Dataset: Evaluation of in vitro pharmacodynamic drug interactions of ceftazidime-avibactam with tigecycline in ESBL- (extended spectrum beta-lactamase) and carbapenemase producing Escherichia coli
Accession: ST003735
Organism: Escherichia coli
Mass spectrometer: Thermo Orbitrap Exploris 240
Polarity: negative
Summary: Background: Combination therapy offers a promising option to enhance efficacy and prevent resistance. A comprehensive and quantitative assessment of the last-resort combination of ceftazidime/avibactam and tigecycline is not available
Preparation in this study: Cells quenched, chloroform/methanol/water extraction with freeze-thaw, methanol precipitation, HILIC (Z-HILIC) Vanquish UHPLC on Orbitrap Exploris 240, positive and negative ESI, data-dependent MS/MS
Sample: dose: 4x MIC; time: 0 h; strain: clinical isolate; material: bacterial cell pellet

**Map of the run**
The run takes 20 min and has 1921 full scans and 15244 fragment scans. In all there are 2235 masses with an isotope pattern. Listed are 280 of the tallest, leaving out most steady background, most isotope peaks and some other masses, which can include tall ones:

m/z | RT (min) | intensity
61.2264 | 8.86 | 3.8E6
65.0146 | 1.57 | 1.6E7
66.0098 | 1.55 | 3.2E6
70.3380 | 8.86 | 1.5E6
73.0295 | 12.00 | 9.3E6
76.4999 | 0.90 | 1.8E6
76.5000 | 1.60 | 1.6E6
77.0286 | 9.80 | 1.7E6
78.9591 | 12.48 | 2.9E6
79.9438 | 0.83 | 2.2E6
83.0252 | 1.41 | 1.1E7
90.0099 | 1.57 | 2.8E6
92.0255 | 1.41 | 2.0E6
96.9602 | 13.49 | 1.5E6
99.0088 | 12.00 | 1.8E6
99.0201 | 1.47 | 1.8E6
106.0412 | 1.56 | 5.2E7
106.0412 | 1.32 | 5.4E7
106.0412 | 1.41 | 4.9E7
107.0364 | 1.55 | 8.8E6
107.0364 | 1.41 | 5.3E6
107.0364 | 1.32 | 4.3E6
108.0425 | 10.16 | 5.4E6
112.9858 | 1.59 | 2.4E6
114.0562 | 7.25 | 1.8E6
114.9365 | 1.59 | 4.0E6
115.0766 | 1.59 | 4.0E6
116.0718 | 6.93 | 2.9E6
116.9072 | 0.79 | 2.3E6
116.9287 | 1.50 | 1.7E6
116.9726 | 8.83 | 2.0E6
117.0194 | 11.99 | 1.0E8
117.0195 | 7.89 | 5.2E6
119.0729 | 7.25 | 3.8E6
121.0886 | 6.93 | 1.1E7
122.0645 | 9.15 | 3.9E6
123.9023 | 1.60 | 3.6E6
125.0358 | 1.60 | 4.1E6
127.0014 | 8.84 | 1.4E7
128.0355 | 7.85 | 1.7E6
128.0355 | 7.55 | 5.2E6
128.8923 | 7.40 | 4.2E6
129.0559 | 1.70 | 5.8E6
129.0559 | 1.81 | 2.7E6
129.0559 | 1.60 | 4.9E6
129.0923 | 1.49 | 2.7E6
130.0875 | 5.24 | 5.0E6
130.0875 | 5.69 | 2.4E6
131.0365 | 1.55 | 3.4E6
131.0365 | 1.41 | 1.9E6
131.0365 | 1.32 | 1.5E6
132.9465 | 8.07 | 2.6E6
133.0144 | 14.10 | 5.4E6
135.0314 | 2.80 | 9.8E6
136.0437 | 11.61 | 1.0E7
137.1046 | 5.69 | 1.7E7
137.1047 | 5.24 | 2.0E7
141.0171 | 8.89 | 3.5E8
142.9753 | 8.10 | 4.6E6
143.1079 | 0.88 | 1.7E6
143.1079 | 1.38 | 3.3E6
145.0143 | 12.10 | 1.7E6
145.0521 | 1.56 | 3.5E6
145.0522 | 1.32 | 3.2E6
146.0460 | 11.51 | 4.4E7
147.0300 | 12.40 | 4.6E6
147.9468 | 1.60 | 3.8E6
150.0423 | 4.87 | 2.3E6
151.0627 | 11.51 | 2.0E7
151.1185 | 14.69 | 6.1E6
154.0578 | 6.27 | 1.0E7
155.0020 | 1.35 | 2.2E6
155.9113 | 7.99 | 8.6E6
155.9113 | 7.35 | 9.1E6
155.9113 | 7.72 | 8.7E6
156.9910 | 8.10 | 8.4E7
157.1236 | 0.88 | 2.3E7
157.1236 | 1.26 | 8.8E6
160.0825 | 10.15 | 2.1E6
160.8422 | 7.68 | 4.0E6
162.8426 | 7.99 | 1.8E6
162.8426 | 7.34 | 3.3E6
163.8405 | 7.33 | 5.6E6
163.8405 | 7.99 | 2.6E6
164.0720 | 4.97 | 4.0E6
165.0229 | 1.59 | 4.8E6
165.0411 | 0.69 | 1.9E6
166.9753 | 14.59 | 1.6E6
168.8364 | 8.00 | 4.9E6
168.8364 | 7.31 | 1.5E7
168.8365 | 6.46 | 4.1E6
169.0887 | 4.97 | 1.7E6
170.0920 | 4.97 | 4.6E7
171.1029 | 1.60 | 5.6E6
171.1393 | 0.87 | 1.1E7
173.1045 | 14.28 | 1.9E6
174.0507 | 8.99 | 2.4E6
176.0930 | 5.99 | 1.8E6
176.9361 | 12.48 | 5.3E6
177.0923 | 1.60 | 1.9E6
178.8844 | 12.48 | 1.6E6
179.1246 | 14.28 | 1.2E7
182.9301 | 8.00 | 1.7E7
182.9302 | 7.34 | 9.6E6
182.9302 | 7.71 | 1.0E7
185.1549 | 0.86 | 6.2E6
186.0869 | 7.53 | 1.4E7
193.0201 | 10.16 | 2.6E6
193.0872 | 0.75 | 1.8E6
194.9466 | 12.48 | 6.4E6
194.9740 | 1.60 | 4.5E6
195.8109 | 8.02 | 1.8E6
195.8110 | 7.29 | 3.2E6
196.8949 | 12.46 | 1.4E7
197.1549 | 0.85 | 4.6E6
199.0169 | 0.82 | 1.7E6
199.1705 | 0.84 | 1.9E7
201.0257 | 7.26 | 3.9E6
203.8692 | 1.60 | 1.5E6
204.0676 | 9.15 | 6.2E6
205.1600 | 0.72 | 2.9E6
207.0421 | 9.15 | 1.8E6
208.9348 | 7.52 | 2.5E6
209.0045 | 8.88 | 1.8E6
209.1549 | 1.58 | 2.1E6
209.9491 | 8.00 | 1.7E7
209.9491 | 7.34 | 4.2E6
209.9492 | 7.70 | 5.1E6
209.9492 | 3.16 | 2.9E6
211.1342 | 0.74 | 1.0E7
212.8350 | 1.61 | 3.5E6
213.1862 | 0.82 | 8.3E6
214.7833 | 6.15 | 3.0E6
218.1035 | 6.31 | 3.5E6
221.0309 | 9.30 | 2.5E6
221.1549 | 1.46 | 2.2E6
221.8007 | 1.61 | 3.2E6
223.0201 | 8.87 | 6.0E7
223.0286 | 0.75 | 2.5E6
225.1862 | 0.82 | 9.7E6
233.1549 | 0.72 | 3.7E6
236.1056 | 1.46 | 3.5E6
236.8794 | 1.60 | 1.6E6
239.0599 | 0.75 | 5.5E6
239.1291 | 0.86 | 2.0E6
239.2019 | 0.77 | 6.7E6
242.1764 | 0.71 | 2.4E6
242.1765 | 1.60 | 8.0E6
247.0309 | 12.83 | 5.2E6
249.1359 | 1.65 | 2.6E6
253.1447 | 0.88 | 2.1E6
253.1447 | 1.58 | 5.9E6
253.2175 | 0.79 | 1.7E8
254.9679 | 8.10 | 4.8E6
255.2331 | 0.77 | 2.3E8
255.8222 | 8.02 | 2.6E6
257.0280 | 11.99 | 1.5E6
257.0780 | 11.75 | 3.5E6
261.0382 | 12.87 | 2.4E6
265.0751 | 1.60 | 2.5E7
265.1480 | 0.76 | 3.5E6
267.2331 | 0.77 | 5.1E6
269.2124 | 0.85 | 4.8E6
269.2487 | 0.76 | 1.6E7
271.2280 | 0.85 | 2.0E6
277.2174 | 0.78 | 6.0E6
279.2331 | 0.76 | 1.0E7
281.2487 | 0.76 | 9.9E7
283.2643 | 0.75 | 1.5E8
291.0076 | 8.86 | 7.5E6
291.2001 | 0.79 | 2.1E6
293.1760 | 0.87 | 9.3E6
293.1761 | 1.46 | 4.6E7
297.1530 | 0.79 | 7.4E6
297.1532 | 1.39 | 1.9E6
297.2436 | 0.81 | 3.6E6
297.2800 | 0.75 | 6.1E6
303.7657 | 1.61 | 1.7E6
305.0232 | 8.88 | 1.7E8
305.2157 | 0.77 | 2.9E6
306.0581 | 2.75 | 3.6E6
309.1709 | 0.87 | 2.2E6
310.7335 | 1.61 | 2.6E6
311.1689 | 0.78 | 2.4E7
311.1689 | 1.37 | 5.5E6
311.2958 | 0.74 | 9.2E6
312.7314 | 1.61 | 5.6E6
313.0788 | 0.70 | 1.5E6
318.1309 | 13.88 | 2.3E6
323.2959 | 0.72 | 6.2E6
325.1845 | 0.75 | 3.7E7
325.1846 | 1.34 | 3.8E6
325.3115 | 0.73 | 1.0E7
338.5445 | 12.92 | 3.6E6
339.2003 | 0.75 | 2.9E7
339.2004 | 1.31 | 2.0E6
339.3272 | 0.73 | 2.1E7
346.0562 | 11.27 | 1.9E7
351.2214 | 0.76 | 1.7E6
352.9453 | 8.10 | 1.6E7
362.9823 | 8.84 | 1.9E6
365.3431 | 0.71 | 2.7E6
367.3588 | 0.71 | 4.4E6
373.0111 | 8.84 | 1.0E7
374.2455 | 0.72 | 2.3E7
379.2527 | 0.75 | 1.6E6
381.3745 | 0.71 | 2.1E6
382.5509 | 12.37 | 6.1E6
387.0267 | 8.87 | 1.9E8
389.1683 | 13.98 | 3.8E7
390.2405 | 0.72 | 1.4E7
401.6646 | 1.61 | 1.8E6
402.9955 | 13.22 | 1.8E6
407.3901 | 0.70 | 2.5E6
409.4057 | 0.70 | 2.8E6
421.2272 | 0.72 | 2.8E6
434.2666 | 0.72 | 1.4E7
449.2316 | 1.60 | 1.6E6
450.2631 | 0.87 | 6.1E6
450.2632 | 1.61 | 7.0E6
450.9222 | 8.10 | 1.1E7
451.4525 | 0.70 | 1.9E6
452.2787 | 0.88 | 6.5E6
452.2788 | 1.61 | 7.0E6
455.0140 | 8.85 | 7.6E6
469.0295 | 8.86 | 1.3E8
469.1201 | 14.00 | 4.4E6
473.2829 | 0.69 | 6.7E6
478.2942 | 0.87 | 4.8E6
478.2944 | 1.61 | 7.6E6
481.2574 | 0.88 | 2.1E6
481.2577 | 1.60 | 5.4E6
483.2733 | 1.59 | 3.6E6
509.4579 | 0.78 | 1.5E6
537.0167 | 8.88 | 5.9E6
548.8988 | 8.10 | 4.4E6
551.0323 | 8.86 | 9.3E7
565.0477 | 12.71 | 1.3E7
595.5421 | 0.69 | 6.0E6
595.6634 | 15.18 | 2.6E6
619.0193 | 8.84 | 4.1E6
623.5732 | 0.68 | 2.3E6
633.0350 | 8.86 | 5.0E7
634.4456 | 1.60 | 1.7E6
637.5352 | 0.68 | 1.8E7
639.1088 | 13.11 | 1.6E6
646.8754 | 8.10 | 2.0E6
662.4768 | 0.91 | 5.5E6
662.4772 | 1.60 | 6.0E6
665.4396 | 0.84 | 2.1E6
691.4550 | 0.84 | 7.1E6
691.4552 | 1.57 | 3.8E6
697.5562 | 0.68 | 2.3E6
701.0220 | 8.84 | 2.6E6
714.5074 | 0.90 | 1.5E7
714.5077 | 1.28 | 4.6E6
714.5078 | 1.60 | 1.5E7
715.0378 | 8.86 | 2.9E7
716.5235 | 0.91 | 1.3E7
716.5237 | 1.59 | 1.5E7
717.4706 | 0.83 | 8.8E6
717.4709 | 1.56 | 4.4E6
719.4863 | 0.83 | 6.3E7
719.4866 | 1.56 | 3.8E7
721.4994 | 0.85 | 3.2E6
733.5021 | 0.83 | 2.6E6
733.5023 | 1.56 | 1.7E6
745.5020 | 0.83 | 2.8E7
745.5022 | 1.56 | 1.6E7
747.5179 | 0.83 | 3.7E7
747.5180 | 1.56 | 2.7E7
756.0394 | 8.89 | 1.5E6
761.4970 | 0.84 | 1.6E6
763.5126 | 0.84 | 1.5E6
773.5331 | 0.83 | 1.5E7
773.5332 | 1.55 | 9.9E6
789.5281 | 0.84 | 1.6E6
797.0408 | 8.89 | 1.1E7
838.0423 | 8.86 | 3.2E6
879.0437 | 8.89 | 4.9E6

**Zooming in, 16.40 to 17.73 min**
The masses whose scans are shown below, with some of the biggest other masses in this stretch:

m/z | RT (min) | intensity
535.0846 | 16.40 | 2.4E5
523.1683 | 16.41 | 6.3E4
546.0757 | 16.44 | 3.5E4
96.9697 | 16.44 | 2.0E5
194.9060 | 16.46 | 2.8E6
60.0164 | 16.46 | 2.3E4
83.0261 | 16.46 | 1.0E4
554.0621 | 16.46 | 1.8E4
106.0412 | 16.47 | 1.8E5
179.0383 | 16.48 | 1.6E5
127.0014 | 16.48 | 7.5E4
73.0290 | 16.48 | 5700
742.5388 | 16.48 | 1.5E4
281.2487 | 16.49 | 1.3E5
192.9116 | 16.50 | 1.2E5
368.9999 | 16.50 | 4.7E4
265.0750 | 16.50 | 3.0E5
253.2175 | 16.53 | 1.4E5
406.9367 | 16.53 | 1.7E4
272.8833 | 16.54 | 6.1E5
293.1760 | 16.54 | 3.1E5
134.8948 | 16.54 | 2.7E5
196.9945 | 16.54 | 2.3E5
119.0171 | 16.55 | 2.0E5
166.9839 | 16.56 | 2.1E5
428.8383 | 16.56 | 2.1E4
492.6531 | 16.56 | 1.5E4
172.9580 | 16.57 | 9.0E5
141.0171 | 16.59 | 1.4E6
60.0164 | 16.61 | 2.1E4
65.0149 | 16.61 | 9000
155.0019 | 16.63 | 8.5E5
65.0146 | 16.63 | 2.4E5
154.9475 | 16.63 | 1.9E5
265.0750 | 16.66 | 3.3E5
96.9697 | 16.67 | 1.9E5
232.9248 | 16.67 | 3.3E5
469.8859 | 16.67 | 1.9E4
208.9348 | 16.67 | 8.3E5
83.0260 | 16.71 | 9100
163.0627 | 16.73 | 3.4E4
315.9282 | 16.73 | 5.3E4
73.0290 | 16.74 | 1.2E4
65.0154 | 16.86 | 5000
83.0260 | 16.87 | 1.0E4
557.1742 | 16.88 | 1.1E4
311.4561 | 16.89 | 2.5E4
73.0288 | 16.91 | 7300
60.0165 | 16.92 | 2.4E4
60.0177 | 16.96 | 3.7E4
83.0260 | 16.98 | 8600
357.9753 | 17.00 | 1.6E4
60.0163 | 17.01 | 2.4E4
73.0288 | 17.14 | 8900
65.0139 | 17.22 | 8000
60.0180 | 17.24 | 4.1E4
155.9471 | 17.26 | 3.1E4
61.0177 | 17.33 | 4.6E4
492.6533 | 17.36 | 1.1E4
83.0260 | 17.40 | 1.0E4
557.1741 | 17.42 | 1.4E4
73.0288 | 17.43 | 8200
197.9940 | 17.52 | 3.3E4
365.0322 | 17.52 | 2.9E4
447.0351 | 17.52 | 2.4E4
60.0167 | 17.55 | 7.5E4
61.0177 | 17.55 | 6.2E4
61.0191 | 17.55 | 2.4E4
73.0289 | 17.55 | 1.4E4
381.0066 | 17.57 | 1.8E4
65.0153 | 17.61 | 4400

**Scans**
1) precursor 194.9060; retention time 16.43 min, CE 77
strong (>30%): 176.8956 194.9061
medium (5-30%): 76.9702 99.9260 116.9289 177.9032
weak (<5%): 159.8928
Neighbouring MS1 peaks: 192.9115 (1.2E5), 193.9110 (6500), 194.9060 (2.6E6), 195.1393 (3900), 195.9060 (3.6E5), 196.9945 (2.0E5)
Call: Likely inorganic or metal-containing ion.

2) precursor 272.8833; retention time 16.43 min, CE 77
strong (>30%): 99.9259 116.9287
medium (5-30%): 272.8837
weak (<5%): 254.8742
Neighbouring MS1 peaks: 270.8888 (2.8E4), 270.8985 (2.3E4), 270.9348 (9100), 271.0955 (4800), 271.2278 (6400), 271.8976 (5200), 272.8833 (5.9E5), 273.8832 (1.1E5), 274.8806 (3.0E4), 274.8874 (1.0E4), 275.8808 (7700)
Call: Likely inorganic or metal-containing ion. This scan alone may not settle the call.

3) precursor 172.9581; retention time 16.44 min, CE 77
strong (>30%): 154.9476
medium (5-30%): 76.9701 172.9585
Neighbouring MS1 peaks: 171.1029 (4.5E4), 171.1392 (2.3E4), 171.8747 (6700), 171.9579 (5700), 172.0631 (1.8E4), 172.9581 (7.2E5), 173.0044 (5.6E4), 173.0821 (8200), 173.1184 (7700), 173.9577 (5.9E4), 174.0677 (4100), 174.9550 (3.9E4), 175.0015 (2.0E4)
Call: Likely inorganic or metal-containing ion.

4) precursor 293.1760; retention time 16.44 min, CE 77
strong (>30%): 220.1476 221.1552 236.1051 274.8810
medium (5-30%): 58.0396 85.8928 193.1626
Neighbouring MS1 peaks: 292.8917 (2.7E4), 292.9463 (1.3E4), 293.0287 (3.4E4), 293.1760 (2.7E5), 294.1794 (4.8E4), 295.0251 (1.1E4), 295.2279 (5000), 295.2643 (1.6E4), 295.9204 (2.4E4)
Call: Tentative formulas, best first: C17H25O4-, score 0.85. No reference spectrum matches.

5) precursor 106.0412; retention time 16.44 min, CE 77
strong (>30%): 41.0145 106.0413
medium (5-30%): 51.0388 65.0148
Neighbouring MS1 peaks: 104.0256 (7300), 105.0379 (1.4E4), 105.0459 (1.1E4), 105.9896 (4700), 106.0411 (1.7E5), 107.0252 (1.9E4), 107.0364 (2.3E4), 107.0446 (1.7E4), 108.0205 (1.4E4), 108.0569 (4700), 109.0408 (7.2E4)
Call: Ion C5H4N3-, likely [M-H]- of C5H5N3; structure open.
Peak assignments: 106.0413 C5H4N3- (precursor); 65.0148 C3HN2- loss of C2H3N

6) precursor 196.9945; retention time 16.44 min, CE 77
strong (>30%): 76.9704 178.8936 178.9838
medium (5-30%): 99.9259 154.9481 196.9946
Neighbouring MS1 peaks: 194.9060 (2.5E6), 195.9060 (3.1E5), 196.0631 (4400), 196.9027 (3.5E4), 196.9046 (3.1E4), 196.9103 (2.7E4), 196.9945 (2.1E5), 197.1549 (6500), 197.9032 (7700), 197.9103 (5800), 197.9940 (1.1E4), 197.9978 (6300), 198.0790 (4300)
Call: Likely inorganic or metal-containing ion.

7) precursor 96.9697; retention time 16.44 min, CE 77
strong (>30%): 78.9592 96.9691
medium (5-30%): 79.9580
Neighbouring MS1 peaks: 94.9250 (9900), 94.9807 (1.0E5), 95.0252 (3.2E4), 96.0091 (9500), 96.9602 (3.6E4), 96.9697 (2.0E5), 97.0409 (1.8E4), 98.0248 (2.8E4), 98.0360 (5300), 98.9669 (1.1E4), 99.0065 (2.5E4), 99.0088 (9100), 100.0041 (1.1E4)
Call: Best ion formula, uncertain: CH2ClO3-. This scan alone may not settle the call.
Peak assignments: 96.9691 CH2ClO3- (precursor); 78.9592 CClO2- loss of H2O
Candidates for CH3ClO3 [M-H]-, with the chance of each: 21% chloromethanetriol, OC(O)(O)Cl; 79% something else

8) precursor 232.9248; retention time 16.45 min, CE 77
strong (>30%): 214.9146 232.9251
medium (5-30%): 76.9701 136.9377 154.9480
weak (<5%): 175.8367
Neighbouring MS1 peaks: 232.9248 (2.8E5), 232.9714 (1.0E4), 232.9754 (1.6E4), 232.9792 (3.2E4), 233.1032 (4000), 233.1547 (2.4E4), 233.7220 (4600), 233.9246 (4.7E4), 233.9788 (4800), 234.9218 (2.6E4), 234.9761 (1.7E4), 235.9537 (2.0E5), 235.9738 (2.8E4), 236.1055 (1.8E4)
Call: Likely inorganic or metal-containing ion.

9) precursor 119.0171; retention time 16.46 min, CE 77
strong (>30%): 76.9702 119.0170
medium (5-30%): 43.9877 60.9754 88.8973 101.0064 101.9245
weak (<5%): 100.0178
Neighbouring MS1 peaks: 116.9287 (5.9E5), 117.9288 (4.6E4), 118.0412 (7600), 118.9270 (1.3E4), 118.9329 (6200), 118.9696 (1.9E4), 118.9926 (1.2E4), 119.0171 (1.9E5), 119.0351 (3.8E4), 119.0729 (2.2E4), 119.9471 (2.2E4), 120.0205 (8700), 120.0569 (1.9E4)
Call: Best ion formula, uncertain: C4H7O2S-. Likely class: Sulfonyls.
Peak assignments: 119.0170 C4H7O2S- (precursor); 101.0064 C4H5OS- loss of H2O; 76.9702 CHO2S- loss of C3H6; 60.9754 CHOS- loss of C3H6O

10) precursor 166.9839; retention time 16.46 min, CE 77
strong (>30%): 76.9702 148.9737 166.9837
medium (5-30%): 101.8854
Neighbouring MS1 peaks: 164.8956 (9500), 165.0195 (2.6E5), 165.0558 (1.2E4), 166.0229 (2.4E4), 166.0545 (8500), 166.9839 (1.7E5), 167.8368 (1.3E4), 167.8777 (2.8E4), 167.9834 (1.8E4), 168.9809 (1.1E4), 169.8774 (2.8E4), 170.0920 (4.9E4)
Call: Best ion formula, uncertain: C4H7O3S2-. This scan alone may not settle the call.
Peak assignments: 166.9837 C4H7O3S2- (precursor); 148.9737 C4H5O2S2- loss of H2O; 76.9702 CHO2S- loss of C3H6OS

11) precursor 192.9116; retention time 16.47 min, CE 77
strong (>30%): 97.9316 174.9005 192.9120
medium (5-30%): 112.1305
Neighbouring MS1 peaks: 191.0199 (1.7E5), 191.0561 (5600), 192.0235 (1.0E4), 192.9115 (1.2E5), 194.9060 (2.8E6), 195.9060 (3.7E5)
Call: Likely inorganic or metal-containing ion.

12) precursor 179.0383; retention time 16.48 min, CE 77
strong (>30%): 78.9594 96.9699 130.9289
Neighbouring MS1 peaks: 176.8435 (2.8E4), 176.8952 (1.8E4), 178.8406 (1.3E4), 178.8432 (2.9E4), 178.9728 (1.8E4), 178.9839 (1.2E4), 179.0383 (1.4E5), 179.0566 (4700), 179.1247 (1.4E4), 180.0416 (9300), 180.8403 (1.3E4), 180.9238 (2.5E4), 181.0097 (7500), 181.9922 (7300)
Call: Best ion formula, uncertain: C6H11O4S-. This scan alone may not settle the call. Some main peaks are unassigned, so the spectrum may be mixed.

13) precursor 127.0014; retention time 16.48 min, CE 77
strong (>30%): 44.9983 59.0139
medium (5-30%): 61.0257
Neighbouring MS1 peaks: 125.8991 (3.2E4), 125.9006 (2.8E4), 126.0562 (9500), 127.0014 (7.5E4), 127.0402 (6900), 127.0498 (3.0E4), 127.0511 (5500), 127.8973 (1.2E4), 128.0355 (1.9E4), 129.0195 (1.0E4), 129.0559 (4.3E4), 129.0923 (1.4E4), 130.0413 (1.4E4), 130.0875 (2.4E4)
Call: Likely salt cluster ion: C3H4O4Na-. This scan alone may not settle the call.

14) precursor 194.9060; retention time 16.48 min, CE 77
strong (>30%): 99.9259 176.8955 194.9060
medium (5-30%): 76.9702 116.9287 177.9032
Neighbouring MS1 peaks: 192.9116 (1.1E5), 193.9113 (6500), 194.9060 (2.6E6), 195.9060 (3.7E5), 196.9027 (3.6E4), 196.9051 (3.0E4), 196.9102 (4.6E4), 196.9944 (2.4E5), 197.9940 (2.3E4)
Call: Likely inorganic or metal-containing ion.

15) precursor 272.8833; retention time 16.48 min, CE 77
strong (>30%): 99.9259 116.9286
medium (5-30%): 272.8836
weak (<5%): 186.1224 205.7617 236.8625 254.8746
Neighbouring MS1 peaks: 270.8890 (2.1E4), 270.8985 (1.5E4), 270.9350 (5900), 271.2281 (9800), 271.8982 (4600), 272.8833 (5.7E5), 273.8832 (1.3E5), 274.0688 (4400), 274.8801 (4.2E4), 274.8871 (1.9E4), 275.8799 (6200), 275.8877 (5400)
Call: Likely inorganic or metal-containing ion. This scan alone may not settle the call.

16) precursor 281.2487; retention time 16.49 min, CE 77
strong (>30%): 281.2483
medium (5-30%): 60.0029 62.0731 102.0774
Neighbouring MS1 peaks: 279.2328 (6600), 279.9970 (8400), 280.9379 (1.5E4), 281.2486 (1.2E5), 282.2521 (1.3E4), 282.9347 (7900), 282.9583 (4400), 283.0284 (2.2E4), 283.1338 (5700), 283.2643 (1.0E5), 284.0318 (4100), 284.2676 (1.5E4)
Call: Ion formula C18H33O2-; adduct and structure open.

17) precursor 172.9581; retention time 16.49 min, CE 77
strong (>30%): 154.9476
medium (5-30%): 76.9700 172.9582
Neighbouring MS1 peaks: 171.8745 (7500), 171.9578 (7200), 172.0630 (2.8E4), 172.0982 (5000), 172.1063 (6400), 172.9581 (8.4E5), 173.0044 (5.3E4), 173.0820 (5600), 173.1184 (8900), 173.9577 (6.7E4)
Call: Likely inorganic or metal-containing ion.

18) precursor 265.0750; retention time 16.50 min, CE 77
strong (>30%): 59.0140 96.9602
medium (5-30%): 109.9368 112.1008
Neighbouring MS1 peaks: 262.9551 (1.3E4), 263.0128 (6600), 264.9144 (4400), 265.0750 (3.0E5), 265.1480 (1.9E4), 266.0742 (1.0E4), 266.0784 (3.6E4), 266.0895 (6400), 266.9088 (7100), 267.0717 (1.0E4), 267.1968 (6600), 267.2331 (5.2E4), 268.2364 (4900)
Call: Ion formula C10H17O6S-; adduct and structure open. This scan alone may not settle the call.
Peak assignments: 96.9602 HO4S- loss of C10H16O2; 59.0140 C2H3O2-

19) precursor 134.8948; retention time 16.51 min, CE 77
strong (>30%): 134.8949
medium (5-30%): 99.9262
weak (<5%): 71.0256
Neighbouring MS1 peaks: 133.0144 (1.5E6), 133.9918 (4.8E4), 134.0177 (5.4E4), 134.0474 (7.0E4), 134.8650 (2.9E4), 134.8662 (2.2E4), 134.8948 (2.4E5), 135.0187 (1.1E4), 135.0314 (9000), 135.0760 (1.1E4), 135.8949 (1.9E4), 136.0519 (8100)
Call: Likely inorganic or metal-containing ion. This scan alone may not settle the call.

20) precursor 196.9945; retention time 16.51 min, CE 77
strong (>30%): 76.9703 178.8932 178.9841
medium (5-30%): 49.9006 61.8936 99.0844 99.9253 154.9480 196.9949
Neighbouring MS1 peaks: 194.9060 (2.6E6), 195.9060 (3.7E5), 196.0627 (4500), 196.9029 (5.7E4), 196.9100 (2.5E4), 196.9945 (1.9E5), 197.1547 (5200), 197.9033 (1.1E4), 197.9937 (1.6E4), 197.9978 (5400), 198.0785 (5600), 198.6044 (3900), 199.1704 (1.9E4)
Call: Likely inorganic or metal-containing ion.

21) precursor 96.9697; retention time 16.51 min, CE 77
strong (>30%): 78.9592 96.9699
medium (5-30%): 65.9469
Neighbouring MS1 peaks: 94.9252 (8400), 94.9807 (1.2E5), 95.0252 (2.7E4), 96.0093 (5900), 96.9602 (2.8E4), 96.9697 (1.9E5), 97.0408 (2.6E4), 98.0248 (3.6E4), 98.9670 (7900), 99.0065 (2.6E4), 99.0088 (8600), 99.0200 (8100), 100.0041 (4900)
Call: Best ion formula, uncertain: CH2ClO3-. This scan alone may not settle the call.
Peak assignments: 96.9699 CH2ClO3- (precursor); 78.9592 CClO2- loss of H2O
Candidates for CH3ClO3 [M-H]-, with the chance of each: 22% chloromethanetriol, OC(O)(O)Cl; 78% something else

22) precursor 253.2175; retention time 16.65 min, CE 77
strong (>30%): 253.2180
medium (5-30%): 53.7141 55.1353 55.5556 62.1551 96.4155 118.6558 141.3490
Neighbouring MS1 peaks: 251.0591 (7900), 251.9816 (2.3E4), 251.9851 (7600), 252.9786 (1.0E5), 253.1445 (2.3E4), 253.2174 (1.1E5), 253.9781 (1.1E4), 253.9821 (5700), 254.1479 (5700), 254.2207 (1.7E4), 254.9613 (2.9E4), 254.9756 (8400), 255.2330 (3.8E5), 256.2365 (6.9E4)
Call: Ion formula C16H29O2-; adduct and structure open. This scan alone may not settle the call. Some main peaks are unassigned, so the spectrum may be mixed. The spectrum may be mixed.

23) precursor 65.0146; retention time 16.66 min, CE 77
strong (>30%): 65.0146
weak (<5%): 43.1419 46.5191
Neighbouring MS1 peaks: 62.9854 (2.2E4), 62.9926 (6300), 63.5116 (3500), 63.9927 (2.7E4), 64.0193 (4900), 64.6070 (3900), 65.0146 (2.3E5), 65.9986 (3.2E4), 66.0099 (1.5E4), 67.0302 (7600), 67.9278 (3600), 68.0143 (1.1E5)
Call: Ion formula C3HN2-; adduct and structure open. This scan alone may not settle the call.

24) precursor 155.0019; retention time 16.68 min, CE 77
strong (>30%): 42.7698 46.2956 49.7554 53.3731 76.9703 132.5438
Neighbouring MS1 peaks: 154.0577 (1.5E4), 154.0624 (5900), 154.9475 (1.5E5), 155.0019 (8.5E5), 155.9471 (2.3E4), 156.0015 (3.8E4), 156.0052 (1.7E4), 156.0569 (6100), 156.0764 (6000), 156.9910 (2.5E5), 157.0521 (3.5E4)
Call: Ion formula C3H7O5S-; adduct and structure open. This scan alone may not settle the call.

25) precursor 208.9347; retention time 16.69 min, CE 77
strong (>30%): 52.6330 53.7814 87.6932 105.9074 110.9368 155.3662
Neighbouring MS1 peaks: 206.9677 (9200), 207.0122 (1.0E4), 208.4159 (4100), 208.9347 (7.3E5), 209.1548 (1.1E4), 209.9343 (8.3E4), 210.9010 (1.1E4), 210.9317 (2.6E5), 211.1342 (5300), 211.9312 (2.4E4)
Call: Best ion formula, uncertain: C5H3Cl2N2OS-. This scan alone may not settle the call. Some main peaks are unassigned, so the spectrum may be mixed.

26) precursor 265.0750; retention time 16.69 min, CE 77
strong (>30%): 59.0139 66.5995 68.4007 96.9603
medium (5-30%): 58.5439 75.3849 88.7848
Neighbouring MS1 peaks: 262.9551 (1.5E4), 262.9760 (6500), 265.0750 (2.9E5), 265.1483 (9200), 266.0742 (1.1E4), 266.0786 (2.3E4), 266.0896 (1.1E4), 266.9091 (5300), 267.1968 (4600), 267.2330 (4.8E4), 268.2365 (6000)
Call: Best ion formula, uncertain: C10H17O6S-. This scan alone may not settle the call. Some main peaks are unassigned, so the spectrum may be mixed.

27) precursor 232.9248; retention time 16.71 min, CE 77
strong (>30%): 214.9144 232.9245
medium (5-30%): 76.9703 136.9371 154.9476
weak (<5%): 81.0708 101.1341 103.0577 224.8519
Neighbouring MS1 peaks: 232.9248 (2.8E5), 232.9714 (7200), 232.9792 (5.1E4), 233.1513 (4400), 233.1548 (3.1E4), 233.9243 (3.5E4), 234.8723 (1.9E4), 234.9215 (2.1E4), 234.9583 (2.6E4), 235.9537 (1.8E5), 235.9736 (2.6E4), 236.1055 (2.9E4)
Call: Likely inorganic or metal-containing ion.

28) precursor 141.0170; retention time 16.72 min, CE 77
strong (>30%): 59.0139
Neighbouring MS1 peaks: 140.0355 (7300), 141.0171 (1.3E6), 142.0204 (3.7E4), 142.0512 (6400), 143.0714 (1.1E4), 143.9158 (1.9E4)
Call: Ion formula C4H6NaO4-; adduct and structure open. Another ion of the same compound would help confirm this.
Peak assignments: 59.0139 C2H3O2- loss of C2H3NaO2

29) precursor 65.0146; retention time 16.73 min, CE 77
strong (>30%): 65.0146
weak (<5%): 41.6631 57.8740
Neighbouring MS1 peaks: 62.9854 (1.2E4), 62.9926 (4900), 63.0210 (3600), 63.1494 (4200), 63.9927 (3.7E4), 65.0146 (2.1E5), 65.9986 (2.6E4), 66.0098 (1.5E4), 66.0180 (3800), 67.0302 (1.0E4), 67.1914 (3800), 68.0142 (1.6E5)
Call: Ion formula C3HN2-; adduct and structure open. This scan alone may not settle the call.

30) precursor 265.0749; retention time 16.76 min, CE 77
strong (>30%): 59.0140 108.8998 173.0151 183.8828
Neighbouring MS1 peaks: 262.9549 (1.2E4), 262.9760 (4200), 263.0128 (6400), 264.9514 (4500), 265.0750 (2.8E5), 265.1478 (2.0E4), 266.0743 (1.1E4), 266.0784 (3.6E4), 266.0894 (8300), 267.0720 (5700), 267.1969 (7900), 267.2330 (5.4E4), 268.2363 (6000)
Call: Ion formula C10H17O6S-; adduct and structure open. This scan alone may not settle the call.

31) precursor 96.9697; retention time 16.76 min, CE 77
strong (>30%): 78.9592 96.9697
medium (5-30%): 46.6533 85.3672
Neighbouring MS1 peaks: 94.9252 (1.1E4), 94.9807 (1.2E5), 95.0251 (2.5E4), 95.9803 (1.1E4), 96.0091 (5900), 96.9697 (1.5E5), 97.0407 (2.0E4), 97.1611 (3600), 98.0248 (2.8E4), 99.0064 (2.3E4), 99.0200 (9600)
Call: Best ion formula, uncertain: CH2ClO3-. This scan alone may not settle the call.
Peak assignments: 96.9697 CH2ClO3- (precursor); 78.9592 CClO2- loss of H2O
Candidates for CH3ClO3 [M-H]-, with the chance of each: 21% chloromethanetriol, OC(O)(O)Cl; 79% something else

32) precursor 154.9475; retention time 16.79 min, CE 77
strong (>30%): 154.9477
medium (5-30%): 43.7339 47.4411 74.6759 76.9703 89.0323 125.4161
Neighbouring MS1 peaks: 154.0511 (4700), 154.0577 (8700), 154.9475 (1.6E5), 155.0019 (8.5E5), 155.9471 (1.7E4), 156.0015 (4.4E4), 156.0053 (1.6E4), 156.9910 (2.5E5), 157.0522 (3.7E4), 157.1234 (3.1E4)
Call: Best ion formula, uncertain: C2H3O4S2-. This scan alone may not settle the call. The spectrum may be mixed.

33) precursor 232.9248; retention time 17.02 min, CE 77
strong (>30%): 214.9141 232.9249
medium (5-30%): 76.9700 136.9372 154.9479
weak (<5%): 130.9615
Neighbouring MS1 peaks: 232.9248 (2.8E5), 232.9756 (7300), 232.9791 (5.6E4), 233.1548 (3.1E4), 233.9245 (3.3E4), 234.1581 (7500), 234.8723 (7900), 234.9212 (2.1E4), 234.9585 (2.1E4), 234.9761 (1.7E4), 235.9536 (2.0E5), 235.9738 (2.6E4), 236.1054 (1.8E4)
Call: Likely inorganic or metal-containing ion.

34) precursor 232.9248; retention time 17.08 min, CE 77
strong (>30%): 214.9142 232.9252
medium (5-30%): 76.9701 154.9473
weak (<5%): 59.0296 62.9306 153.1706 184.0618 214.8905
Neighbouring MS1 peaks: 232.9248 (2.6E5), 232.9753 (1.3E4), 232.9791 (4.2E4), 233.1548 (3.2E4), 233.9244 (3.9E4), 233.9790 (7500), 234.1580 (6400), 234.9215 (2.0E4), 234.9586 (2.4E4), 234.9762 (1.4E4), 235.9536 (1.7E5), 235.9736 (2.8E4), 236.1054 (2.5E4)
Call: Likely inorganic or metal-containing ion.

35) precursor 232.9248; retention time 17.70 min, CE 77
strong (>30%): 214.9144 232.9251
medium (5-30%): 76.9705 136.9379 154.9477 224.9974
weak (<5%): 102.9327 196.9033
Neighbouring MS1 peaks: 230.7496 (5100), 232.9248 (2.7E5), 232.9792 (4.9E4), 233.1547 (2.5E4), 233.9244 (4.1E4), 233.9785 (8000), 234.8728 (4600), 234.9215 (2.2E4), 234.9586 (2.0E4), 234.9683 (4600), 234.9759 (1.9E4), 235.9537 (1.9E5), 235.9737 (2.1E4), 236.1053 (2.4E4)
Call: Likely inorganic or metal-containing ion.

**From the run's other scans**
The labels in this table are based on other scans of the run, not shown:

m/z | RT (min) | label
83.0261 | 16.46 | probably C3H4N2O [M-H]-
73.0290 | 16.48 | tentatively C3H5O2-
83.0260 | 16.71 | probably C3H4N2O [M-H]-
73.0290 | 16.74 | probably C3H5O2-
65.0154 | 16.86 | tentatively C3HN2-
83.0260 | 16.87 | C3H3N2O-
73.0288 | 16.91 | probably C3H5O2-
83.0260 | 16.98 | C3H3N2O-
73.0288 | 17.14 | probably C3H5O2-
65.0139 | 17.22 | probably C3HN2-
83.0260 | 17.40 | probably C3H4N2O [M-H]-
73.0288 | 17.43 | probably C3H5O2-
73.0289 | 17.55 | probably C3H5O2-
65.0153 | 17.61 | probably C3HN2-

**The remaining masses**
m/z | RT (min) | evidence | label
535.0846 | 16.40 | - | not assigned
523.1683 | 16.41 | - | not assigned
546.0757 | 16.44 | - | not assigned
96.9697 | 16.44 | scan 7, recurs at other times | tentatively CH2ClO3- (perhaps background, or a peak's tail)
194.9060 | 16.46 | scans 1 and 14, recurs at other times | probably an inorganic or metal-containing ion (perhaps background, or a peak's tail)
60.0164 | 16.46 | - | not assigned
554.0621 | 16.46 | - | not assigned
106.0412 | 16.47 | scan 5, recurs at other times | probably C5H5N3 [M-H]- (perhaps background, or a peak's tail)
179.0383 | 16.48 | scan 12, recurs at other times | tentatively C6H11O4S- (the spectrum may be mixed) (perhaps background, or a peak's tail)
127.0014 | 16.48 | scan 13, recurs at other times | probably a salt cluster ion (perhaps background, or a peak's tail)
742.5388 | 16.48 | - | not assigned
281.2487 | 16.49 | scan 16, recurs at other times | probably C18H33O2- (perhaps background, or a peak's tail)
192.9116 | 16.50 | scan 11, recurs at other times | probably an inorganic or metal-containing ion (perhaps background, or a peak's tail)
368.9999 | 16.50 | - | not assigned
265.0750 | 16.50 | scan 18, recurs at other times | probably C10H17O6S- (perhaps background, or a peak's tail)
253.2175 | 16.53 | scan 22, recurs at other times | probably C16H29O2- (the spectrum may be mixed) (perhaps background, or a peak's tail)
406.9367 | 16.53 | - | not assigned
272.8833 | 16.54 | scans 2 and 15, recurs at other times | probably an inorganic or metal-containing ion (perhaps background, or a peak's tail)
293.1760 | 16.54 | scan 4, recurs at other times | not assigned (perhaps background, or a peak's tail)
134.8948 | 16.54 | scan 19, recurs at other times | probably an inorganic or metal-containing ion (perhaps background, or a peak's tail)
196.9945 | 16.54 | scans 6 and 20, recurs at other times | probably an inorganic or metal-containing ion (perhaps background, or a peak's tail)
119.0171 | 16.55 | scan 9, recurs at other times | tentatively C4H7O2S- (perhaps background, or a peak's tail)
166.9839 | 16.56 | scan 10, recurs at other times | tentatively C4H7O3S2- (perhaps background, or a peak's tail)
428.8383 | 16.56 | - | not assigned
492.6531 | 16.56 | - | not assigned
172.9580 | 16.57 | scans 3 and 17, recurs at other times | probably an inorganic or metal-containing ion (perhaps background, or a peak's tail)
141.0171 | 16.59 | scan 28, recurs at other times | probably C4H6NaO4- (perhaps background, or a peak's tail)
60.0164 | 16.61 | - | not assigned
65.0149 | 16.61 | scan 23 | probably C3HN2-
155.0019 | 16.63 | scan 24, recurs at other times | probably C3H7O5S- (perhaps background, or a peak's tail)
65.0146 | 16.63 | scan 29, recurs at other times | probably C3HN2- (perhaps background, or a peak's tail)
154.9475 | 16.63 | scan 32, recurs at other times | tentatively C2H3O4S2- (the spectrum may be mixed) (perhaps background, or a peak's tail)
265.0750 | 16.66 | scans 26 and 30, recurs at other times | tentatively C10H17O6S- (the spectrum may be mixed) (perhaps background, or a peak's tail)
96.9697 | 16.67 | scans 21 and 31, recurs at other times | tentatively CH2ClO3- (perhaps background, or a peak's tail)
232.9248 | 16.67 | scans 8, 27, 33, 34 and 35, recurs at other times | probably an inorganic or metal-containing ion (perhaps background, or a peak's tail)
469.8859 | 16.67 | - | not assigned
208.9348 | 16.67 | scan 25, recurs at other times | tentatively C5H3Cl2N2OS- (the spectrum may be mixed) (perhaps background, or a peak's tail)
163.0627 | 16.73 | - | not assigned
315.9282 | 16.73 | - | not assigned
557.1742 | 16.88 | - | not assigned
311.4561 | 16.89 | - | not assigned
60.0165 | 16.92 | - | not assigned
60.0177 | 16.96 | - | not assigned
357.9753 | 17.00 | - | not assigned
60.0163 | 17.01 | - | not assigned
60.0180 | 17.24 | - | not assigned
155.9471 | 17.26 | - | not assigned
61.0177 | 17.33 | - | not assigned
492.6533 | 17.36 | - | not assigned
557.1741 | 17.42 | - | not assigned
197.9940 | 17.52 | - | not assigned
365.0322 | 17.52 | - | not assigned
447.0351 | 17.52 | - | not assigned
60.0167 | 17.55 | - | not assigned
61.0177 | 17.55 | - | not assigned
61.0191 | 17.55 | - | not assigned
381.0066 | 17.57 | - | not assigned